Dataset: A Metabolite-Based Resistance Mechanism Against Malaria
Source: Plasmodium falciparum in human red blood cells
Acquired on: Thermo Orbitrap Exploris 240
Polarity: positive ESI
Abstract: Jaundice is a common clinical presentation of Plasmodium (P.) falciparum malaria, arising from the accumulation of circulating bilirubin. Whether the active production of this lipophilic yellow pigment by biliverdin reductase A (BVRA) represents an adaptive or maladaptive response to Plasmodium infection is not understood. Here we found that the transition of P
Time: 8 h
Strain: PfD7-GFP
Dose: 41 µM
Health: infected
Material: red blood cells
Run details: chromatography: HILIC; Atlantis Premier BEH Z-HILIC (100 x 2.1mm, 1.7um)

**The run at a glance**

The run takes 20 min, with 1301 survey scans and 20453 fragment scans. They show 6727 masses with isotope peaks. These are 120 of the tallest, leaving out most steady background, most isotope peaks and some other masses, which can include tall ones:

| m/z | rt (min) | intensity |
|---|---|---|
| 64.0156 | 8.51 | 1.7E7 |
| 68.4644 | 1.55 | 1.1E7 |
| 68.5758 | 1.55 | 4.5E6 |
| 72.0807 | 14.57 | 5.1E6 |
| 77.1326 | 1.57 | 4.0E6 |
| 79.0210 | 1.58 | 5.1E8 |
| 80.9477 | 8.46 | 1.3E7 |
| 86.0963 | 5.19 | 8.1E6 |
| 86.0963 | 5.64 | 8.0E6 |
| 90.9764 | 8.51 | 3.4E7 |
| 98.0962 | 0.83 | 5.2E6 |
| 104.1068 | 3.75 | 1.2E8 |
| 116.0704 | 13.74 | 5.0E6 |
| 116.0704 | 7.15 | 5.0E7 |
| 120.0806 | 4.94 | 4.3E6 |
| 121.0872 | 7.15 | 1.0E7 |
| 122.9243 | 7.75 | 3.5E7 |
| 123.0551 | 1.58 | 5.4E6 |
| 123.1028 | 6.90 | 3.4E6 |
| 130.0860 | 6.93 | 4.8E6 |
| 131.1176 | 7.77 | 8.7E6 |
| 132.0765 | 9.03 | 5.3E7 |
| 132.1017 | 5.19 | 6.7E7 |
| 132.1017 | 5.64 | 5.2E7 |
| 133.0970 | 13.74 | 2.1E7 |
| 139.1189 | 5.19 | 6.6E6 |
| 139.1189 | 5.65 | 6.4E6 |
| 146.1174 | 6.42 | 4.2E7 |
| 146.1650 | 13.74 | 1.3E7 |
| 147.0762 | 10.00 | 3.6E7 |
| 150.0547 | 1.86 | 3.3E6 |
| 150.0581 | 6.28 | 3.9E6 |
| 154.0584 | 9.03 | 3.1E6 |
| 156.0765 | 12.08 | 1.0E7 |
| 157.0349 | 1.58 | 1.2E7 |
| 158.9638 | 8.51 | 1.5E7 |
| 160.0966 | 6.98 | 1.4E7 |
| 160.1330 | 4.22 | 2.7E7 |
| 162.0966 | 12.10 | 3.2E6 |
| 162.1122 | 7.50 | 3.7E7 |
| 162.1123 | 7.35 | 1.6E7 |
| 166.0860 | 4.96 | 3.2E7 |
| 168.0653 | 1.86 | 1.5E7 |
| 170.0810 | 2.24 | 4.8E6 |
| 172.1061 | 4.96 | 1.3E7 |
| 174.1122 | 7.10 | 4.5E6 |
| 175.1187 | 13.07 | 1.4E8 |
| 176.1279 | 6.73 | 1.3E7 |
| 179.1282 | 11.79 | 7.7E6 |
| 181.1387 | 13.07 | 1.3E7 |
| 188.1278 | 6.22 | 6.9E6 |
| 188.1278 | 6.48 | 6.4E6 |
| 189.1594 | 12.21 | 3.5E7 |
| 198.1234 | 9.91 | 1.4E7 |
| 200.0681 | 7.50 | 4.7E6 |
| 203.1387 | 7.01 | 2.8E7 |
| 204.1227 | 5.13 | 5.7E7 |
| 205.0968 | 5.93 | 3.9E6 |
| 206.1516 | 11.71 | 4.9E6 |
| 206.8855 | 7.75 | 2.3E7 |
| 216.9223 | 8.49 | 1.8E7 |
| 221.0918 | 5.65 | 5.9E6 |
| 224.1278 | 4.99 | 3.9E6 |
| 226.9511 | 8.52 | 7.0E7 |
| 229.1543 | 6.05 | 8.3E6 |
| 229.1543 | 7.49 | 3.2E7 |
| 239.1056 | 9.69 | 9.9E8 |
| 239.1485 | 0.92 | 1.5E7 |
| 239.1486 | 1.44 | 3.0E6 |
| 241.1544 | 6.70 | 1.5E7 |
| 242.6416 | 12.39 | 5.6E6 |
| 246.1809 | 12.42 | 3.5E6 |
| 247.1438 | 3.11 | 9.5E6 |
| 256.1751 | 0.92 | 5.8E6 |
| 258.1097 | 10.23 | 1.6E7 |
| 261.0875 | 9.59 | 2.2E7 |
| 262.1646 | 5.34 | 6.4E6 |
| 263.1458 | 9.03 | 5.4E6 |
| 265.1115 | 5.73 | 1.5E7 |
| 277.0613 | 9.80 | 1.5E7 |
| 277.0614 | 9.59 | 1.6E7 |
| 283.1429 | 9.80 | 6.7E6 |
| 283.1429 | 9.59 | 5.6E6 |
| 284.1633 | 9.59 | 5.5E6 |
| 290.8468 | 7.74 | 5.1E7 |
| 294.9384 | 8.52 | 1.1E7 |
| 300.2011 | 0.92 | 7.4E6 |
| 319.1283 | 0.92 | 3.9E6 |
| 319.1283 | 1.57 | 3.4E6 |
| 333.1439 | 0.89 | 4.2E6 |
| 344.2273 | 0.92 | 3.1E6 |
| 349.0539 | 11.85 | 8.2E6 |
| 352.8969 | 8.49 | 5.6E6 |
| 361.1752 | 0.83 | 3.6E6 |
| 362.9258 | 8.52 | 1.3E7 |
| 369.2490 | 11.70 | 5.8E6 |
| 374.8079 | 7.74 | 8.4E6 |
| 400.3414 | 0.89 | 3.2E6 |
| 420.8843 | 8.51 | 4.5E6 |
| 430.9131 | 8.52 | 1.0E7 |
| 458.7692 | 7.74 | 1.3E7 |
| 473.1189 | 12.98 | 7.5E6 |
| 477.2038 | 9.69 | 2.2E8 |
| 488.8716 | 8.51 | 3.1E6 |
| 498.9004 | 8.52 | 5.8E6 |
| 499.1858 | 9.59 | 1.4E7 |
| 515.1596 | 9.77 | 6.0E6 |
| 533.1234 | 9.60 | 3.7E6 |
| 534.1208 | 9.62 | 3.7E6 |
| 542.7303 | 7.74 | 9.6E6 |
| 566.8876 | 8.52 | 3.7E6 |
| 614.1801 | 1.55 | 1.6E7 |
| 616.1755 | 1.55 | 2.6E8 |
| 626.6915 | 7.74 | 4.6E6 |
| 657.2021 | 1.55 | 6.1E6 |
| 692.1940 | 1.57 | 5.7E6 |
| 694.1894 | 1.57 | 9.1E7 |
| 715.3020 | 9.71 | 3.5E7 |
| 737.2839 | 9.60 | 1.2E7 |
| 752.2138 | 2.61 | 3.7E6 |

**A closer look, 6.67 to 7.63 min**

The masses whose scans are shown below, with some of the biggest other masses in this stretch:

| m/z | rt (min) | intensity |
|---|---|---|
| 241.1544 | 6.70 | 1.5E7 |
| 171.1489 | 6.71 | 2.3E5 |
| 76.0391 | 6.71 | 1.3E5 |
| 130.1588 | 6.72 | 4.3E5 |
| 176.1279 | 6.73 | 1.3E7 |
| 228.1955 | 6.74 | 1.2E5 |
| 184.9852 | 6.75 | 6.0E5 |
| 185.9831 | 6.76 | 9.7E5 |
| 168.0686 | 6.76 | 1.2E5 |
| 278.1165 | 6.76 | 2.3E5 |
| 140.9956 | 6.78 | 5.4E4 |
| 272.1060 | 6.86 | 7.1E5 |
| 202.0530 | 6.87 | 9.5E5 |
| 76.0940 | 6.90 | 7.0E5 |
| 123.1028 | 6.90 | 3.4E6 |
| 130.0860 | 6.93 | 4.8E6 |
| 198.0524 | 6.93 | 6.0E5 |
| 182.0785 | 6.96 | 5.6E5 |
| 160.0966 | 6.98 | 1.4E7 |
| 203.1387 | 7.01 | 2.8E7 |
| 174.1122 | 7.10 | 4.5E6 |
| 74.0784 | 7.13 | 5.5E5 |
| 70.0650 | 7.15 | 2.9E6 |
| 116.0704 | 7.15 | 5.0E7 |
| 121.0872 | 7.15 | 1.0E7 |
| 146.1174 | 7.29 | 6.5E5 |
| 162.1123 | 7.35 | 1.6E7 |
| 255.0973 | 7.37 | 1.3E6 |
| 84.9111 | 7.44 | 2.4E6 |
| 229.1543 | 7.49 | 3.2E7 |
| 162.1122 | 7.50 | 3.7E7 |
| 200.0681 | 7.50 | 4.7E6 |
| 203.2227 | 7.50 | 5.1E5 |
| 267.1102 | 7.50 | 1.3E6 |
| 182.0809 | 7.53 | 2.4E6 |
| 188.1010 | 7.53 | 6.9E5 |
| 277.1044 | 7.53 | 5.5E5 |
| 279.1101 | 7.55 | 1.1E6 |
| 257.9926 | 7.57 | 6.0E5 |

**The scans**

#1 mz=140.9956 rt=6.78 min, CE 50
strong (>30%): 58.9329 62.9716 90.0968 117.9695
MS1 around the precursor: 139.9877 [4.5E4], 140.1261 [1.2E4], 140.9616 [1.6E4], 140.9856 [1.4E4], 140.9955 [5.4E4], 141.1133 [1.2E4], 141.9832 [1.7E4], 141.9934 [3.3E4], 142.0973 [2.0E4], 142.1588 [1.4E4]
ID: Reads as inorganic or metal-containing ion. (p = 0.65)

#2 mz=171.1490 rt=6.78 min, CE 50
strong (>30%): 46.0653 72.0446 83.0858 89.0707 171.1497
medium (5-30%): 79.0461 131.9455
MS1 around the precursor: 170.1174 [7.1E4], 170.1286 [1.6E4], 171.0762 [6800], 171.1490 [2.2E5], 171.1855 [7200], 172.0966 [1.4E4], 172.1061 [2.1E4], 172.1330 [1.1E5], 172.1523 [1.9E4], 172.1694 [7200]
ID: [M+H]+ of C9H18N2O, probably 3-Cyclohexyl-1,1-dimethylurea, CN(C)C(=O)NC1CCCCC1. (p = 0.90).
Candidates for C9H18N2O [M+H]+, with the chance of each: 3-Cyclohexyl-1,1-dimethylurea, CN(C)C(=O)NC1CCCCC1 (90%) | other (10%)
Fragment ions: 171.1497: C9H19N2O+ (precursor) | 89.0707: C3H9N2O+ (loss of C6H10) | 83.0858: C6H11+ from *C1CCCCC1 | 72.0446: C3H6NO+ (loss of C6H13N) | 46.0653: C2H8N+

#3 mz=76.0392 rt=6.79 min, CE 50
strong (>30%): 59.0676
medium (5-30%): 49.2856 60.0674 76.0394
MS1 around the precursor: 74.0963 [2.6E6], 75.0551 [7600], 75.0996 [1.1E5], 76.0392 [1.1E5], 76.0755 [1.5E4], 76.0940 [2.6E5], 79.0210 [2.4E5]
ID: Tentative composition C2H6NO2+. A better scan would help confirm this. The spectrum may be mixed.

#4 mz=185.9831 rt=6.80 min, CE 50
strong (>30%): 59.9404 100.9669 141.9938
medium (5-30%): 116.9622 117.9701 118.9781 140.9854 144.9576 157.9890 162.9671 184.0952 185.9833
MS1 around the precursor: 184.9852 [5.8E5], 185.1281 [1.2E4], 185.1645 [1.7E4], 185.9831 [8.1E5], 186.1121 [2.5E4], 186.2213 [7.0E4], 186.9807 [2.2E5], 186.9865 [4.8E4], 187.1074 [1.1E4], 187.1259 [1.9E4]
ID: Reads as inorganic or metal-containing ion. (p = 0.80)

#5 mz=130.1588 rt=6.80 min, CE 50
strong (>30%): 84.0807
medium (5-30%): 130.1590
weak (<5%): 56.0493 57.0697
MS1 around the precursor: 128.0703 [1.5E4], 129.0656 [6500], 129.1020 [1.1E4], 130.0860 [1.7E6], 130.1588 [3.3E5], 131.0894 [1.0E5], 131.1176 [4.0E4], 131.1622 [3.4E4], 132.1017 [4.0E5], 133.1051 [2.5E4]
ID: Tentative composition C8H20N+. Some main peaks are unassigned, so the spectrum may be mixed. The spectrum may be mixed.

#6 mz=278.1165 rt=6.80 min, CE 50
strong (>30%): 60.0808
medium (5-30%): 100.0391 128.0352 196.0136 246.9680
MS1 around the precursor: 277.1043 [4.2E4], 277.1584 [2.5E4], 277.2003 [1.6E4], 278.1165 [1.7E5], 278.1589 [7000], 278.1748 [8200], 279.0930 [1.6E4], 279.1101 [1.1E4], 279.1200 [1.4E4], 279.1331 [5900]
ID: Tentative composition C10H20N3O4S+. A better scan would help confirm this. (p = 0.75).
Fragment ions: 100.0391: C4H6NO2+ | 60.0808: C3H10N+

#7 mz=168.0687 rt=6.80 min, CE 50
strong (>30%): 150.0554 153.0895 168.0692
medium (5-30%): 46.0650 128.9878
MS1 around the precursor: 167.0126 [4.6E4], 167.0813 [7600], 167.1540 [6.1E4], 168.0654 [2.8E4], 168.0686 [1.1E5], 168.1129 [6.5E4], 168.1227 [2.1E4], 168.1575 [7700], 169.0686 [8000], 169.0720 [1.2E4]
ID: Tentative composition C5H14NO3S+. A better scan would help confirm this. The spectrum may be mixed.

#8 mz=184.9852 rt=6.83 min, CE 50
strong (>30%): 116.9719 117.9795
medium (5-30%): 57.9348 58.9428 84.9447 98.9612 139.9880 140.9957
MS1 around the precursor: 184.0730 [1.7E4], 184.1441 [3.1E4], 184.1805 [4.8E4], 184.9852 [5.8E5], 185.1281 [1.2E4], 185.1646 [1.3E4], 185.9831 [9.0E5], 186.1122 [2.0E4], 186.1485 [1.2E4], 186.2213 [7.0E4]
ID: Reads as inorganic or metal-containing ion. (p = 0.80)

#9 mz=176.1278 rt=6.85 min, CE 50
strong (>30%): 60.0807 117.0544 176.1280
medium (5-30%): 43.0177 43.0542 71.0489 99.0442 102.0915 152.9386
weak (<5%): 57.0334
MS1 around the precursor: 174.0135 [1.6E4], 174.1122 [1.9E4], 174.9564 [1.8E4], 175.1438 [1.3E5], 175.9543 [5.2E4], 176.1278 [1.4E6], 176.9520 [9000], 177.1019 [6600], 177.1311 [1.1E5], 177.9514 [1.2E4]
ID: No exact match. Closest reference: Carnitine, C[N+](C)(C)CC(O)CC(=O)[O-] ([M+H]+ 162.1125), shifted by +14.0157 (+CH2). (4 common, 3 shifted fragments) Likely C8H17NO3, observed as [M+H]+. Most simply one more CH2 (methylated form or homolog), position undetermined.
Fragment ions: 176.1280: C8H18NO3+ (precursor) | 117.0544: C5H9O3+ (loss of C3H9N) | 102.0915: C5H12NO+ (loss of C3H6O2) | 99.0442: C5H7O2+ | 71.0489: C4H7O+ | 60.0807: C3H10N+ | 57.0334: C3H5O+ | 43.0542: C3H7+ | 43.0177: C2H3O+

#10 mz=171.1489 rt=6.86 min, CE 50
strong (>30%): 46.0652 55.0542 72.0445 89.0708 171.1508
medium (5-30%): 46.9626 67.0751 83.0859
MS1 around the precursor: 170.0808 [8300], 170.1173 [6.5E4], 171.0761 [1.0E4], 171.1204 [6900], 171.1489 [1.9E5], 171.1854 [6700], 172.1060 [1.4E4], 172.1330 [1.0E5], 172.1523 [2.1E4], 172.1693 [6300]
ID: C9H18N2O, seen as [M+H]+; assigned to 3-Cyclohexyl-1,1-dimethylurea, CN(C)C(=O)NC1CCCCC1. (p = 0.91).
Candidates for C9H18N2O [M+H]+, with the chance of each: 3-Cyclohexyl-1,1-dimethylurea, CN(C)C(=O)NC1CCCCC1 (91%) | other (9%)
Fragment ions: 171.1508: C9H19N2O+ (precursor) | 89.0708: C3H9N2O+ (loss of C6H10) | 83.0859: C6H11+ from *C1CCCCC1 | 72.0445: C3H6NO+ (loss of C6H13N) | 55.0542: C4H7+ | 46.0652: C2H8N+

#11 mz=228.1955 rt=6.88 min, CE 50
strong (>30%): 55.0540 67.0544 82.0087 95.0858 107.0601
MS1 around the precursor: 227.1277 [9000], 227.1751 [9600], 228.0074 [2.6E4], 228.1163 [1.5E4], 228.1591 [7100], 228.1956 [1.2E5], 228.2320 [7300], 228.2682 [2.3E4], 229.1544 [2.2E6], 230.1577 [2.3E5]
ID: The ion is C13H26NO2+. (p = 1.00).
Fragment ions: 95.0858: C7H11+ | 67.0544: C5H7+ | 55.0540: C4H7+

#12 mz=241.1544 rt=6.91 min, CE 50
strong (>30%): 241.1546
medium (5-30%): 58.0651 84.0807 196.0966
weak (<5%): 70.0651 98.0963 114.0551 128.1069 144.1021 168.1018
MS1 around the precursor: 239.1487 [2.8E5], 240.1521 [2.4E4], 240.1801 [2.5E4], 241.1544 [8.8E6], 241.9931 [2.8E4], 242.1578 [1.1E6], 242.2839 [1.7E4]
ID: The ion is C12H21N2O3+. (p = 1.00). Class: Carboxylic acids and derivatives.
Fragment ions: 241.1546: C12H21N2O3+ (precursor) | 196.0966: C10H14NO3+ (loss of C2H7N) | 168.1018: C9H14NO2+ (loss of C3H7NO) | 144.1021: C7H14NO2+ (loss of C5H7NO) | 128.1069: C7H14NO+ | 98.0963: C6H12N+ | 84.0807: C5H10N+ | 70.0651: C4H8N+ | 58.0651: C3H8N+

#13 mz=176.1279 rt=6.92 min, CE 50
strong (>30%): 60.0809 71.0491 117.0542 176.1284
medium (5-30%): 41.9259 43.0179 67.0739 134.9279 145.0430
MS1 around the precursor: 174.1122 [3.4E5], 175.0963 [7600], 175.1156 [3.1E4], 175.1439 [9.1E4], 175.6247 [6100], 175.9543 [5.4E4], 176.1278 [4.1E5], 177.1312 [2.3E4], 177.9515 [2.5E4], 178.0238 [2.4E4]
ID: The ion is C8H18NO3+. (p = 1.00).
Candidates for C8H17NO3 [M]+, with the chance of each: (4-carboxy-4-hydroxybutyl)-trimethylazanium, C[N+](C)(C)CCCC(O)C(=O)[O-] (13%) | other (87%)
Fragment ions: 176.1284: C8H18NO3+ (precursor) | 117.0542: C5H9O3+ (loss of C3H9N) | 71.0491: C4H7O+ | 60.0809: C3H10N+ | 43.0179: C2H3O+

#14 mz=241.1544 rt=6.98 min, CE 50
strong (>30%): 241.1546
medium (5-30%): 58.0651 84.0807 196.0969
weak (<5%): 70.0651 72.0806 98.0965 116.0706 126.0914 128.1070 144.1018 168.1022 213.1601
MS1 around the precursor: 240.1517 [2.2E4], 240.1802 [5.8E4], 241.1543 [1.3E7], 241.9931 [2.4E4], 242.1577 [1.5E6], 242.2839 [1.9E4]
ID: The ion is C12H21N2O3+. (p = 1.00). Class: Carboxylic acids and derivatives.
Fragment ions: 241.1546: C12H21N2O3+ (precursor) | 196.0969: C10H14NO3+ (loss of C2H7N) | 168.1022: C9H14NO2+ (loss of C3H7NO) | 144.1018: C7H14NO2+ (loss of C5H7NO) | 128.1070: C7H14NO+ | 98.0965: C6H12N+ | 84.0807: C5H10N+ | 70.0651: C4H8N+ | 58.0651: C3H8N+

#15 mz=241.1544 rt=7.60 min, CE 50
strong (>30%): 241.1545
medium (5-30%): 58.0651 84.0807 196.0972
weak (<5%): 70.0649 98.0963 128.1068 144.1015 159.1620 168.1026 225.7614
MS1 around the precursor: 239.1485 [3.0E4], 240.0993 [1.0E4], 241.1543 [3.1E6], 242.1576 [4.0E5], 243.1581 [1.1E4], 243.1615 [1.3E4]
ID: The ion is C12H21N2O3+. (p = 1.00).
Fragment ions: 241.1545: C12H21N2O3+ (precursor) | 196.0972: C10H14NO3+ (loss of C2H7N) | 168.1026: C9H14NO2+ (loss of C3H7NO) | 144.1015: C7H14NO2+ (loss of C5H7NO) | 128.1068: C7H14NO+ | 98.0963: C6H12N+ | 84.0807: C5H10N+ | 70.0649: C4H8N+ | 58.0651: C3H8N+

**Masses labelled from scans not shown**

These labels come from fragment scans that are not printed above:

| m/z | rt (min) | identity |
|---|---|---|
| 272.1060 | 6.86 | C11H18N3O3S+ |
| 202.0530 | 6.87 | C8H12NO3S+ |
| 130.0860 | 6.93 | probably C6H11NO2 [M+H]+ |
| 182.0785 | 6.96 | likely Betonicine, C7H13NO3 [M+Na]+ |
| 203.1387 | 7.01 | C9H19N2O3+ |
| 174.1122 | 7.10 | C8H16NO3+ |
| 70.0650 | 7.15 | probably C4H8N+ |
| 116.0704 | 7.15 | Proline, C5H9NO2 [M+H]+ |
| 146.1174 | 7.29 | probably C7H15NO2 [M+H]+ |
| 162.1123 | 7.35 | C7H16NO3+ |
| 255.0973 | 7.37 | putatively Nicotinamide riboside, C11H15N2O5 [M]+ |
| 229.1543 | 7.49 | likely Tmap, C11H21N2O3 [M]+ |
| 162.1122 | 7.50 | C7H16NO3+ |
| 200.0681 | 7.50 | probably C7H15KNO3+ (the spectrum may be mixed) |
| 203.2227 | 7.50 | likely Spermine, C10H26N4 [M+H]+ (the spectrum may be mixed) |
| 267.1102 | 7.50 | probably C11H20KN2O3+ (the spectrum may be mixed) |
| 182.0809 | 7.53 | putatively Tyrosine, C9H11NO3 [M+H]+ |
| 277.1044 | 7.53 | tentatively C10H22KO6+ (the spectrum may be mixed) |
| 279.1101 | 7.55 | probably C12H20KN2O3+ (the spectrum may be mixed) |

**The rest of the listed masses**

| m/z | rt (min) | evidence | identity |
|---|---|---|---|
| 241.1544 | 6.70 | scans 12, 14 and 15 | C12H21N2O3+ |
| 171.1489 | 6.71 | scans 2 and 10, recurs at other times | likely 3-Cyclohexyl-1,1-dimethylurea, C9H18N2O [M+H]+ (perhaps background, or a peak's tail) |
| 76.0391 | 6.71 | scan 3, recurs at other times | tentatively C2H6NO2+ (the spectrum may be mixed) (perhaps background, or a peak's tail) |
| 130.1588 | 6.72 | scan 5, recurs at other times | tentatively C8H20N+ (the spectrum may be mixed) (perhaps background, or a peak's tail) |
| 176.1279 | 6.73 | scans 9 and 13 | probably C8H17NO3 [M+H]+ |
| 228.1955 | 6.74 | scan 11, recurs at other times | C13H26NO2+ (perhaps background, or a peak's tail) |
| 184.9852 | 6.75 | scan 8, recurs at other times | probably an inorganic or metal-containing ion (perhaps background, or a peak's tail) |
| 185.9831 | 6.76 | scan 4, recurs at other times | probably an inorganic or metal-containing ion (perhaps background, or a peak's tail) |
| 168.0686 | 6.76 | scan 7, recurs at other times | tentatively C5H14NO3S+ (the spectrum may be mixed) (perhaps background, or a peak's tail) |
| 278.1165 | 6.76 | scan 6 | tentatively C10H20N3O4S+ |
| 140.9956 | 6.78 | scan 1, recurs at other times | probably an inorganic or metal-containing ion (perhaps background, or a peak's tail) |
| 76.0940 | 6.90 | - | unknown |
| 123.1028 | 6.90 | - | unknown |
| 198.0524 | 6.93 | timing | probably [M+K]+ of the molecule that gives 182.0785 (likely Betonicine) |
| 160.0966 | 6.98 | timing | probably [M+H]+ of the molecule that gives 182.0785 (likely Betonicine) |
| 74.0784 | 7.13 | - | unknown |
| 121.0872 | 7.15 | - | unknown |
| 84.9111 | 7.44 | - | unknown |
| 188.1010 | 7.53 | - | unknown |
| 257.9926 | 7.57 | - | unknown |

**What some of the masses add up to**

- At 6.96 min, 3 masses probably come from one molecule, likely Betonicine (C7H13NO3): 182.0785 [M+Na]+, 160.0966 [M+H]+ and 198.0524 [M+K]+.